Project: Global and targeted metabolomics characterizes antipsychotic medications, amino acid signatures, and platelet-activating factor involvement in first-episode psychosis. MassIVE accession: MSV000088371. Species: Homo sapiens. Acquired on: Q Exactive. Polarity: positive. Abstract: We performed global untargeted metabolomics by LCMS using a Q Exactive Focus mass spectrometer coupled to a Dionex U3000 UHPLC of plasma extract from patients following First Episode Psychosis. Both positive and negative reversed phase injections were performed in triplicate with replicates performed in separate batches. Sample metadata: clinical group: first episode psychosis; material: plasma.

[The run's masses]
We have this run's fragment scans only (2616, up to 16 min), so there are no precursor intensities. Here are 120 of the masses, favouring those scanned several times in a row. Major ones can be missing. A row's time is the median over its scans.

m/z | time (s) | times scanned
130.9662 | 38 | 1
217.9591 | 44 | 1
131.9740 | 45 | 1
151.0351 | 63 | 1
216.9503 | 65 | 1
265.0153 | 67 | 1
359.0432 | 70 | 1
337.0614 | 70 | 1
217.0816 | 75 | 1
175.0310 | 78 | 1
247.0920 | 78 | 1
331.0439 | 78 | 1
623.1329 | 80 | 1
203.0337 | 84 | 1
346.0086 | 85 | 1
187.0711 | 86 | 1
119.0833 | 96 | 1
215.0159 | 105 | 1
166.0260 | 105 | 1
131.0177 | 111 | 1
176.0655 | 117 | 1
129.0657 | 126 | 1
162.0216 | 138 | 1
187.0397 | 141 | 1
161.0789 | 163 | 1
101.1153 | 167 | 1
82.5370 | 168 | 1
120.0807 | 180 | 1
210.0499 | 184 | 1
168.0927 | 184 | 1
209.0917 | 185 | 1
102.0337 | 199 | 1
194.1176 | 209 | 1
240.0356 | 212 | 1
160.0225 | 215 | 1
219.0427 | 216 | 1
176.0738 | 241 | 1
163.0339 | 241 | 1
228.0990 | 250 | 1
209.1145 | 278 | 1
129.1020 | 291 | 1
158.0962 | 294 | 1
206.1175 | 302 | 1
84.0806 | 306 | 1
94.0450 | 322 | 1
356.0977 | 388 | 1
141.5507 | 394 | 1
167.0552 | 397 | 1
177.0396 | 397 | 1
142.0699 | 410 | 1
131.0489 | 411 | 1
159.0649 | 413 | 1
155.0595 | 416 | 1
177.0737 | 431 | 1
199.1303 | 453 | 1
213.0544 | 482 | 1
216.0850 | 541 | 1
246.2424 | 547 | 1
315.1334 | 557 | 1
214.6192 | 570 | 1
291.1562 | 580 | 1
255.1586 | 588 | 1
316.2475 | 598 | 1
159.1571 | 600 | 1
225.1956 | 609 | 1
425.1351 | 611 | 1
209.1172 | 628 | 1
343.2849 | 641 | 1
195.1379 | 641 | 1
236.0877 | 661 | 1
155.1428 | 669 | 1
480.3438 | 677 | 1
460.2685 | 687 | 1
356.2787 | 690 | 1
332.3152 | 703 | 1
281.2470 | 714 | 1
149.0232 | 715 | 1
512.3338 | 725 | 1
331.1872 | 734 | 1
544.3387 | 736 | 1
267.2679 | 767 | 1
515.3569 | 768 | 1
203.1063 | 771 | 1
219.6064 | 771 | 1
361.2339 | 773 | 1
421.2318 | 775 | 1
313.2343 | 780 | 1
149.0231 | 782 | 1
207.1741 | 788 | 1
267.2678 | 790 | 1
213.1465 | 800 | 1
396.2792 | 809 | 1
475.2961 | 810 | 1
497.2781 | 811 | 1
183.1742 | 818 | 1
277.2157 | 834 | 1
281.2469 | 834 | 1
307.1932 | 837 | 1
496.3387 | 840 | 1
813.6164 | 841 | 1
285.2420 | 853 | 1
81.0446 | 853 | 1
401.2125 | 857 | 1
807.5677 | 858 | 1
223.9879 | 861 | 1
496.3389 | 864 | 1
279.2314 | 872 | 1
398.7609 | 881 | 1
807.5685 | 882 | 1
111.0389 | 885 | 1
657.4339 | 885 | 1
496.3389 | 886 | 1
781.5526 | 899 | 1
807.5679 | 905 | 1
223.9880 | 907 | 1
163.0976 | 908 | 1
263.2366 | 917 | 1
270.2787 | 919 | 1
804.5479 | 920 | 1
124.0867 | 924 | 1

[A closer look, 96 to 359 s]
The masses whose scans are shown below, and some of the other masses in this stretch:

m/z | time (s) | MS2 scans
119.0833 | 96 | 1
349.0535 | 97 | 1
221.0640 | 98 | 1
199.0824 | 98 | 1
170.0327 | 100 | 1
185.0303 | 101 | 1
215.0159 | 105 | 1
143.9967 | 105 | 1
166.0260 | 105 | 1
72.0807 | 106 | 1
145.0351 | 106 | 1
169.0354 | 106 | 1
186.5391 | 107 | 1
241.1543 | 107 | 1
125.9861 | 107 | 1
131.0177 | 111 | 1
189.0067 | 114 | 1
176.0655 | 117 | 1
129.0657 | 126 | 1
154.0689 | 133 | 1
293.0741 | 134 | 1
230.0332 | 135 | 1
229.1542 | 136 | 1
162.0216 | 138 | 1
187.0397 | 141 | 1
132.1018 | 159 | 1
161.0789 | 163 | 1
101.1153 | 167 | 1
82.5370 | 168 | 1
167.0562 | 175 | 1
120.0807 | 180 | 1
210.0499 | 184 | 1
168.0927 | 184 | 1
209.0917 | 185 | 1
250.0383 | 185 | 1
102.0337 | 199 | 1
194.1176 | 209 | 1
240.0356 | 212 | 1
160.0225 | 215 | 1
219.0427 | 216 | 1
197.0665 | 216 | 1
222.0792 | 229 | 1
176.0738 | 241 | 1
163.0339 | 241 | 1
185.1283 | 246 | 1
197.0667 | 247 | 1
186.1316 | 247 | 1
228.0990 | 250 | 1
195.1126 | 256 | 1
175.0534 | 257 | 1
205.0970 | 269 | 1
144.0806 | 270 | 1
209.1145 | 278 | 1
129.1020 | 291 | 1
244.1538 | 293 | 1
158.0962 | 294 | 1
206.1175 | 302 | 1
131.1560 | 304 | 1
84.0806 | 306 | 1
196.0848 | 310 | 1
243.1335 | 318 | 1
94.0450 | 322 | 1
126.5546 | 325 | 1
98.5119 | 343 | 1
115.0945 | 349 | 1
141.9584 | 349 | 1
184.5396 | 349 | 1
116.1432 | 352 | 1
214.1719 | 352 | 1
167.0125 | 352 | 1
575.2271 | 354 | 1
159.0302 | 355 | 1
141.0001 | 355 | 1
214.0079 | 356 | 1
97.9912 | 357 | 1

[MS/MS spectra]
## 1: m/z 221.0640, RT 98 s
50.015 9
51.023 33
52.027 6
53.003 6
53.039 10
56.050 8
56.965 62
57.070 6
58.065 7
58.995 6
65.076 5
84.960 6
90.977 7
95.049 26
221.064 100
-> C7H10N4NaO3+; most likely C7H10N4O3 as [M+Na]+. No structure assigned. Another ion of the same compound would help confirm this. Estimated probability 0.92.
Peak formulas, by exact mass:
  m/z 221.064 C7H10N4NaO3+ precursor
  m/z 58.065 C3H8N+ loss of C4H2N3NaO3
  m/z 57.070 C4H9+ loss of C3HN4NaO3
  m/z 56.050 C3H6N+ loss of C4H4N3NaO3
  m/z 53.039 C4H5+ loss of C3H5N4NaO3
  m/z 53.003 C3HO+ loss of C4H9N4NaO2
  m/z 51.023 C4H3+ loss of C3H7N4NaO3
  m/z 50.015 C4H2+•

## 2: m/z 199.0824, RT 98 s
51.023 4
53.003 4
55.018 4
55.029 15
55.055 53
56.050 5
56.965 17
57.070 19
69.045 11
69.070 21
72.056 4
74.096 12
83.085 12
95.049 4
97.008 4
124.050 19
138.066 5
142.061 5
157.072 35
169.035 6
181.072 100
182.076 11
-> Comes out with scan 1, and together they fit one molecule, C7H10N4O3, as [M+Na]+ there and [M+H]+ here. The ion is then C7H11N4O3+.
Chance of each structure for C7H10N4O3 [M+H]+:
  0.22 5-Acetylamino-6-amino-3-methyluracil, CC(=O)Nc1c(N)[nH]c(=O)n(C)c1=O
  0.05 6-amino-5[N-methylformylamino]-1-methyluracil, CC(=O)Nc1c(O)nc(=O)n(C)c1N
  0.73 not listed
Peak formulas, by exact mass:
  m/z 181.072 C7H9N4O2+ loss of H2O
  m/z 169.035 C5H5N4O3+ loss of C2H6
  m/z 157.072 C5H9N4O2+ loss of C2H2O
  m/z 142.061 C5H8N3O2+ loss of C2H3NO
  m/z 138.066 C6H8N3O+ loss of CH3NO2
  m/z 124.050 C5H6N3O+ loss of C2H5NO2
  m/z 69.070 C5H9+ loss of C2H2N4O3
  m/z 69.045 C3H5N2+ loss of C4H6N2O3
  m/z 57.070 C4H9+ loss of C3H2N4O3
  m/z 56.050 C3H6N+ loss of C4H5N3O3
  m/z 55.055 C4H7+ loss of C3H4N4O3
  m/z 55.029 C2H3N2+ loss of C5H8N2O3
  m/z 55.018 C3H3O+ loss of C4H8N4O2
  m/z 53.003 C3HO+ loss of C4H10N4O2

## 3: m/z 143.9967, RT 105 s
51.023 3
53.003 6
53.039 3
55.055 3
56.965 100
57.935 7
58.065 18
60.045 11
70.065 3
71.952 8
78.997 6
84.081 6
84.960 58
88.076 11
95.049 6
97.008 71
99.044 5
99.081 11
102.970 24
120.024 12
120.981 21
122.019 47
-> No annotation.

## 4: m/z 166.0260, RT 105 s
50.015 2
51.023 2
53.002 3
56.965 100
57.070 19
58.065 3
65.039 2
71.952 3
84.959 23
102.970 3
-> Best ion formula, uncertain: C6H9KNO2+. Another ion of the same compound would help confirm this. Some main peaks are unassigned, so the spectrum may be mixed.

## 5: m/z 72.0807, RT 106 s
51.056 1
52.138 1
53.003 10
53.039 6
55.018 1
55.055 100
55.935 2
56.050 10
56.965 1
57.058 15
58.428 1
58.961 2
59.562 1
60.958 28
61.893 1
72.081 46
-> C4H10N+; most likely C4H9N as [M+H]+. No structure assigned. Estimated probability 0.99.
Chance of each structure for C4H9N [M+H]+:
  0.12 Pyrrolidine, C1CCNC1
  0.04 2,3-dimethylaziridine, CC1NC1C
  0.04 2,2-dimethylaziridine, CC1(C)CN1
  0.03 butan-2-imine, CCC(C)=N
  0.77 not listed
Peak formulas, by exact mass:
  m/z 72.081 C4H10N+ precursor
  m/z 56.050 C3H6N+ loss of CH4
  m/z 55.055 C4H7+ loss of NH3

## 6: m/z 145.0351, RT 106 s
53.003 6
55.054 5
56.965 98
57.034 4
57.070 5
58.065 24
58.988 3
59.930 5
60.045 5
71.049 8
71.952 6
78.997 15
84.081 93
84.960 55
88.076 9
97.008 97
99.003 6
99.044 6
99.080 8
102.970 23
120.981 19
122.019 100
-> Low-mass fragments fit 99.044 C5H7O2+, 71.049 C4H7O+.

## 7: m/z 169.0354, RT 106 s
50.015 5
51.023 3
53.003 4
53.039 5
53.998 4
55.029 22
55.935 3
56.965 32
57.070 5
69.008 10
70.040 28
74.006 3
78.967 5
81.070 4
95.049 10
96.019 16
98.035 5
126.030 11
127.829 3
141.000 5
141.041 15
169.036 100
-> Likely Uric acid, O=c1[nH]c(=O)c2[nH]c(O)nc2[nH]1 (C5H4N4O3, [M+H]+). Estimated probability 0.84. Class: Imidazopyrimidines.
Chance of each structure for C5H4N4O3 [M+H]+:
  0.84 Uric acid, O=c1[nH]c(=O)c2[nH]c(O)nc2[nH]1
  0.16 not listed
Peak formulas, by exact mass:
  m/z 169.036 C5H5N4O3+ precursor
  m/z 141.041 C4H5N4O2+ loss of CO
  m/z 126.030 C4H4N3O2+ loss of HNCO
  m/z 98.035 C3H4N3O+ loss of C2HNO2
  m/z 96.019 C3H2N3O+ loss of C2H3NO2
  m/z 69.008 C2HN2O+ loss of C3H4N2O2
  m/z 55.029 C2H3N2+ loss of C3H2N2O3
  m/z 53.998 C2NO+ loss of C3H5N3O2
  m/z 53.003 C3HO+ loss of C2H4N4O2

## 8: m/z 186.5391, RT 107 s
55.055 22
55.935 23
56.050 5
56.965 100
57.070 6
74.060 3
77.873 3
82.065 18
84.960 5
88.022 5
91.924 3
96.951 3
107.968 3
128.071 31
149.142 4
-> Likely inorganic or metal-containing ion. A better scan would help confirm this. Estimated probability 0.78.

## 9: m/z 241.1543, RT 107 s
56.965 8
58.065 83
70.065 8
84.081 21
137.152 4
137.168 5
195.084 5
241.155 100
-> Best ion formula, uncertain: C12H21N2O3+. Estimated probability 0.53.
Peak formulas, by exact mass:
  m/z 241.155 C12H21N2O3+ precursor
  m/z 84.081 C5H10N+ loss of C7H11NO3
  m/z 70.065 C4H8N+ loss of C8H13NO3
  m/z 58.065 C3H8N+ loss of C9H13NO3

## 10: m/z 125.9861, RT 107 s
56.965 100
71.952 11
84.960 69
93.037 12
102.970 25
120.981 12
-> Likely inorganic or metal-containing ion. Estimated probability 0.80.

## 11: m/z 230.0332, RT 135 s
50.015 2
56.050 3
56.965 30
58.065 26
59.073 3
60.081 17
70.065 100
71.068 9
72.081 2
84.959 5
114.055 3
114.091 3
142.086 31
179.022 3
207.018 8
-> Low-mass fragments fit 70.065 C4H8N+, 60.081 C3H10N+, 58.065 C3H8N+.

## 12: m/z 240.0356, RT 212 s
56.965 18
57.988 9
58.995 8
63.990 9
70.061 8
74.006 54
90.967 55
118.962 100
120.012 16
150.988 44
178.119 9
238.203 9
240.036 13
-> C7H14NO4S2+; most likely C7H13NO4S2 as [M+H]+. No structure assigned. Estimated probability 0.89. Class: Carboxylic acids and derivatives.
Chance of each structure for C7H13NO4S2 [M+H]+:
  0.13 COC(=O)CCSSCC(N)C(=O)O (in silico)
  0.07 COC(=O)C(S)CSCC(N)C(=O)O (in silico)
  0.05 CC(CSSCC(N)C(=O)O)C(=O)O
  0.75 not listed
Peak formulas, by exact mass:
  m/z 240.036 C7H14NO4S2+ precursor
  m/z 150.988 C4H7O2S2+ loss of C3H7NO2
  m/z 120.012 C3H6NO2S+ loss of C4H8O2S
  m/z 118.962 C3H3OS2+ loss of C4H11NO3
  m/z 90.967 C2H3S2+ loss of C5H11NO4
  m/z 74.006 C2H4NS+ loss of C5H10O4S
  m/z 58.995 C2H3S+ loss of C5H11NO4S

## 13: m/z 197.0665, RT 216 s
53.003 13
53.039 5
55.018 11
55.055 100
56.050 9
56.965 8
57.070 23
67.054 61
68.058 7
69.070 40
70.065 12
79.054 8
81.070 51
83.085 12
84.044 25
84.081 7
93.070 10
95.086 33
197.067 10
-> Best ion formula, uncertain: C7H9N4O3+. Estimated probability 0.59.
Peak formulas, by exact mass:
  m/z 197.067 C7H9N4O3+ precursor
  m/z 84.044 C4H6NO+ loss of C3H3N3O2
  m/z 70.065 C4H8N+ loss of C3HN3O3
  m/z 69.070 C5H9+ loss of C2N4O3
  m/z 67.054 C5H7+ loss of C2H2N4O3
  m/z 57.070 C4H9+ loss of C3N4O3
  m/z 56.050 C3H6N+ loss of C4H3N3O3
  m/z 55.055 C4H7+ loss of C3H2N4O3
  m/z 55.018 C3H3O+ loss of C4H6N4O2
  m/z 53.039 C4H5+ loss of C3H4N4O3
  m/z 53.003 C3HO+ loss of C4H8N4O2

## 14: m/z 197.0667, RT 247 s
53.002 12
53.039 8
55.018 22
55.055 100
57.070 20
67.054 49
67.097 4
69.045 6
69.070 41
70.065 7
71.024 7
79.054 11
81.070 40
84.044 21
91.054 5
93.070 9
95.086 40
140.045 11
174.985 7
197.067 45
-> Best ion formula, uncertain: C7H9N4O3+. Estimated probability 0.59.
Peak formulas, by exact mass:
  m/z 197.067 C7H9N4O3+ precursor
  m/z 140.045 C5H6N3O2+ loss of C2H3NO
  m/z 84.044 C4H6NO+ loss of C3H3N3O2
  m/z 71.024 C2H3N2O+ loss of C5H6N2O2
  m/z 70.065 C4H8N+ loss of C3HN3O3
  m/z 69.070 C5H9+ loss of C2N4O3
  m/z 69.045 C3H5N2+ loss of C4H4N2O3
  m/z 67.054 C5H7+ loss of C2H2N4O3
  m/z 57.070 C4H9+ loss of C3N4O3
  m/z 55.055 C4H7+ loss of C3H2N4O3
  m/z 55.018 C3H3O+ loss of C4H6N4O2
  m/z 53.039 C4H5+ loss of C3H4N4O3
  m/z 53.002 C3HO+ loss of C4H8N4O2

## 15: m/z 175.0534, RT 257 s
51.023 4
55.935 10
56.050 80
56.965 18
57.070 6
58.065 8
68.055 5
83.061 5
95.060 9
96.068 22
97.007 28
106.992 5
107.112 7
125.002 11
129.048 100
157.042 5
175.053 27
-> Best ion formula, uncertain: C6H11N2O2S+. Estimated probability 0.70. Class: Carboxylic acids and derivatives.
Peak formulas, by exact mass:
  m/z 175.053 C6H11N2O2S+ precursor
  m/z 157.042 C6H9N2OS+ loss of H2O
  m/z 129.048 C5H9N2S+ loss of CH2O2
  m/z 95.060 C5H7N2+ loss of CH4O2S
  m/z 83.061 C4H7N2+ loss of C2H4O2S
  m/z 58.065 C3H8N+ loss of C3H3NO2S
  m/z 57.070 C4H9+ loss of C2H2N2O2S
  m/z 56.050 C3H6N+ loss of C3H5NO2S
  m/z 51.023 C4H3+ loss of C2H8N2O2S

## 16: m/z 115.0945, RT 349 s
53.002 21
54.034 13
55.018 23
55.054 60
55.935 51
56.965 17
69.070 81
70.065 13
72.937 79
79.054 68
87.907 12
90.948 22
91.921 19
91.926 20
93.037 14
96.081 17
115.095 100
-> [M+H]+ of C6H11NO; best candidate, uncertain: Caprolactam, OC1=NCCCCC1. The selected precursor is its M+1 isotope peak. Estimated probability 0.67.

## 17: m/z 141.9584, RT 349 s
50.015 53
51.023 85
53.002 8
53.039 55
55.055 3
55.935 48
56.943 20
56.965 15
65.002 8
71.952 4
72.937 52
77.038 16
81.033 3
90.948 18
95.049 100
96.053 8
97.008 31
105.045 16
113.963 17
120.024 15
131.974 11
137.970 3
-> Likely iron adduct ion: FeC3H4NO2+. Estimated probability 0.97.

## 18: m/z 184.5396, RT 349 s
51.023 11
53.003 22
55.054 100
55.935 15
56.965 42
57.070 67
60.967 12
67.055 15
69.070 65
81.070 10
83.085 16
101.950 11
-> No annotation.

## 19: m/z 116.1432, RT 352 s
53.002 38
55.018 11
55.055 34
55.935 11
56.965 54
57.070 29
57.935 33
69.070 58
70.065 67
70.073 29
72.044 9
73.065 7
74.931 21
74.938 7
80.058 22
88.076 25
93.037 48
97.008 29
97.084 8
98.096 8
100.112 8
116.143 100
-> Best ion formula, uncertain: C7H18N+. The call may need more than this one scan. Some main peaks are unassigned, so the spectrum may be mixed.

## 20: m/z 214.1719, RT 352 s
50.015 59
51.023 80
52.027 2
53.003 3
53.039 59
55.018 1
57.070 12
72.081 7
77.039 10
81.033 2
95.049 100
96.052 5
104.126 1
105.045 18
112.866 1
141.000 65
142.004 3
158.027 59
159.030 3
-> Not annotated.

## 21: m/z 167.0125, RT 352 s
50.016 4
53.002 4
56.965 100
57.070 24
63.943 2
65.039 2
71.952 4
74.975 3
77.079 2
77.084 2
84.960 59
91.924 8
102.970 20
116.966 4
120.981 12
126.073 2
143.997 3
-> Likely inorganic or metal-containing ion. Estimated probability 0.80.

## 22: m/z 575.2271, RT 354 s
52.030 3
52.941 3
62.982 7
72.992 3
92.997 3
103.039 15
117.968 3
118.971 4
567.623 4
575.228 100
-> Low-mass fragments fit 103.039 C4H7O3+, 72.992 C2HO3+.

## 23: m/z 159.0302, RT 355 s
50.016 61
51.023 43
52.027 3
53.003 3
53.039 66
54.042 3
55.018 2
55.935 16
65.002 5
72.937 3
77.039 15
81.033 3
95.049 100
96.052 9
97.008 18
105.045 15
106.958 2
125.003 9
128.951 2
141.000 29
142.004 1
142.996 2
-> Composition C6H8NO2S+; not identified further. Estimated probability 0.98. Class: Benzene and substituted derivatives. The selected precursor is its M+1 isotope peak.

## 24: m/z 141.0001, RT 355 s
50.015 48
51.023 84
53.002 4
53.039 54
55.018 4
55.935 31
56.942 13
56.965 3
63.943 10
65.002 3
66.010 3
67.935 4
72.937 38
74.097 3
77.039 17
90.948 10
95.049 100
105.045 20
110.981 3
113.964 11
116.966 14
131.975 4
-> Composition C6H5O2S+; not identified further. Some main peaks are unassigned, so the spectrum may be mixed.

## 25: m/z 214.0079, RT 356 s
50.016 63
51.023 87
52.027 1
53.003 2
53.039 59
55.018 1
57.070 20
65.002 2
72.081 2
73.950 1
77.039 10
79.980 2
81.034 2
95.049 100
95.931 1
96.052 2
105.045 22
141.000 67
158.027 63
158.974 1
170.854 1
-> Ranked ion formulas (unconfirmed): C9H9ClNOS+, score 0.44; C8H9NO2PS+, score 0.12.

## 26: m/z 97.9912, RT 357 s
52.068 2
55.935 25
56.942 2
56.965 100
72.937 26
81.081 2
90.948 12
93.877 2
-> Likely inorganic or metal-containing ion. Estimated probability 0.80.

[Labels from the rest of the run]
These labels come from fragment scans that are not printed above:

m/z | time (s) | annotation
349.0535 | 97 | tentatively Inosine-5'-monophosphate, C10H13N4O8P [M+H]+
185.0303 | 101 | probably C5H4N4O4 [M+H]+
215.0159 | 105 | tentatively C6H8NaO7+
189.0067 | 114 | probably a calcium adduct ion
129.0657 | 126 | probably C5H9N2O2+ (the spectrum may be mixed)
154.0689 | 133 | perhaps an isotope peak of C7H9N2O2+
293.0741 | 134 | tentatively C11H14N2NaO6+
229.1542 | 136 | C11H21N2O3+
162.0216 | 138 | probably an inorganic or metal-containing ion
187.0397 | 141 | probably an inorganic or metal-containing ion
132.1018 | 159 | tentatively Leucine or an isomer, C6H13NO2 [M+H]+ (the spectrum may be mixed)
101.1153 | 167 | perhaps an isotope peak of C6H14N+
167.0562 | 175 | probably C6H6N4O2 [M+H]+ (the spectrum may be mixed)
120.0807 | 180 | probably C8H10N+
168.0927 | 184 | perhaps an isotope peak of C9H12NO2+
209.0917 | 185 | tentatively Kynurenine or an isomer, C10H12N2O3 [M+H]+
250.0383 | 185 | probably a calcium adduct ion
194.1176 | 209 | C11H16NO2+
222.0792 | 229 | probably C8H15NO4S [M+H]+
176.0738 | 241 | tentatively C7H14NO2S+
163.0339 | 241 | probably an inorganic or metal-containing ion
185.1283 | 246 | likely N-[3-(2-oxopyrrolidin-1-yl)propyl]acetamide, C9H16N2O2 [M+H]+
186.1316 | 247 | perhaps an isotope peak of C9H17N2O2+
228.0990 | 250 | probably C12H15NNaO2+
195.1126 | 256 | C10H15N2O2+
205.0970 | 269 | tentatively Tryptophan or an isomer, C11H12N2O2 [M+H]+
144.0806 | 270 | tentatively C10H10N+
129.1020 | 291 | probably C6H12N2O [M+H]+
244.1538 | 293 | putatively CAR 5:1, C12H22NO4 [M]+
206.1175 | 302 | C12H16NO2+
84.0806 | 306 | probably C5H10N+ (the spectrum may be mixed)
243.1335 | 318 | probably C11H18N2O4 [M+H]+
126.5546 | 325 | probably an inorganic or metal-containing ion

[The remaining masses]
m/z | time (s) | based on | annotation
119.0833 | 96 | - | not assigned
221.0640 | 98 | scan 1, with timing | probably [M+Na]+ of the molecule that gives 199.0824 (C7H10N4O3)
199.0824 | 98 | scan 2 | probably C7H10N4O3 [M+H]+
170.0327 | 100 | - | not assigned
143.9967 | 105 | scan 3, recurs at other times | not assigned (perhaps background, or a peak's tail)
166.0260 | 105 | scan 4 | tentatively C6H9KNO2+ (the spectrum may be mixed)
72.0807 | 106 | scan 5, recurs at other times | probably C4H9N [M+H]+ (perhaps background, or a peak's tail)
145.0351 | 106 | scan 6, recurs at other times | not assigned (perhaps background, or a peak's tail)
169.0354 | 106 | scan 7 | likely Uric acid, C5H4N4O3 [M+H]+
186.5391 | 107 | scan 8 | probably an inorganic or metal-containing ion
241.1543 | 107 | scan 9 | tentatively C12H21N2O3+
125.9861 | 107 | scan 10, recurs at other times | probably an inorganic or metal-containing ion (perhaps background, or a peak's tail)
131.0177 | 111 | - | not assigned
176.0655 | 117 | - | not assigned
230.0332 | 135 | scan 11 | not assigned
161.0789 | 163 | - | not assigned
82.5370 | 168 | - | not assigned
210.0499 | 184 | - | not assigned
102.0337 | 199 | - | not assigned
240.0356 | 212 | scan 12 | probably C7H13NO4S2 [M+H]+
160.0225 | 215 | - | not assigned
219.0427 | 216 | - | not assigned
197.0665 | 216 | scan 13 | tentatively C7H9N4O3+
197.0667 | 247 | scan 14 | tentatively C7H9N4O3+
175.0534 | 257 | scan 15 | tentatively C6H11N2O2S+
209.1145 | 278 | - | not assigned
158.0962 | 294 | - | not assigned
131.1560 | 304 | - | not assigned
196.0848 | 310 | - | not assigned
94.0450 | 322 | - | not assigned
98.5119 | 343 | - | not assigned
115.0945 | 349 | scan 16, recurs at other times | perhaps an isotope peak of C6H12NO+ (perhaps background, or a peak's tail)
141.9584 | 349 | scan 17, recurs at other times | probably an iron adduct ion (perhaps background, or a peak's tail)
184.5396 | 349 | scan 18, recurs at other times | not assigned (perhaps background, or a peak's tail)
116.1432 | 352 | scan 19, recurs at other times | tentatively C7H18N+ (the spectrum may be mixed) (perhaps background, or a peak's tail)
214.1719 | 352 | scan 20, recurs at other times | not assigned (perhaps background, or a peak's tail)
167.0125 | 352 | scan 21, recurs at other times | probably an inorganic or metal-containing ion (perhaps background, or a peak's tail)
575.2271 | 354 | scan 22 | not assigned
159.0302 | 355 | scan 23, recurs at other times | perhaps an isotope peak of C6H8NO2S+ (perhaps background, or a peak's tail)
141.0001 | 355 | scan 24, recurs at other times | probably C6H5O2S+ (the spectrum may be mixed) (perhaps background, or a peak's tail)
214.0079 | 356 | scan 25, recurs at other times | not assigned (perhaps background, or a peak's tail)
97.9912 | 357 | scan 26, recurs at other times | probably an inorganic or metal-containing ion (perhaps background, or a peak's tail)

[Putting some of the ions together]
- At 98 s, 2 masses probably come from one molecule, C7H10N4O3: 199.0824 [M+H]+ and 221.0640 [M+Na]+.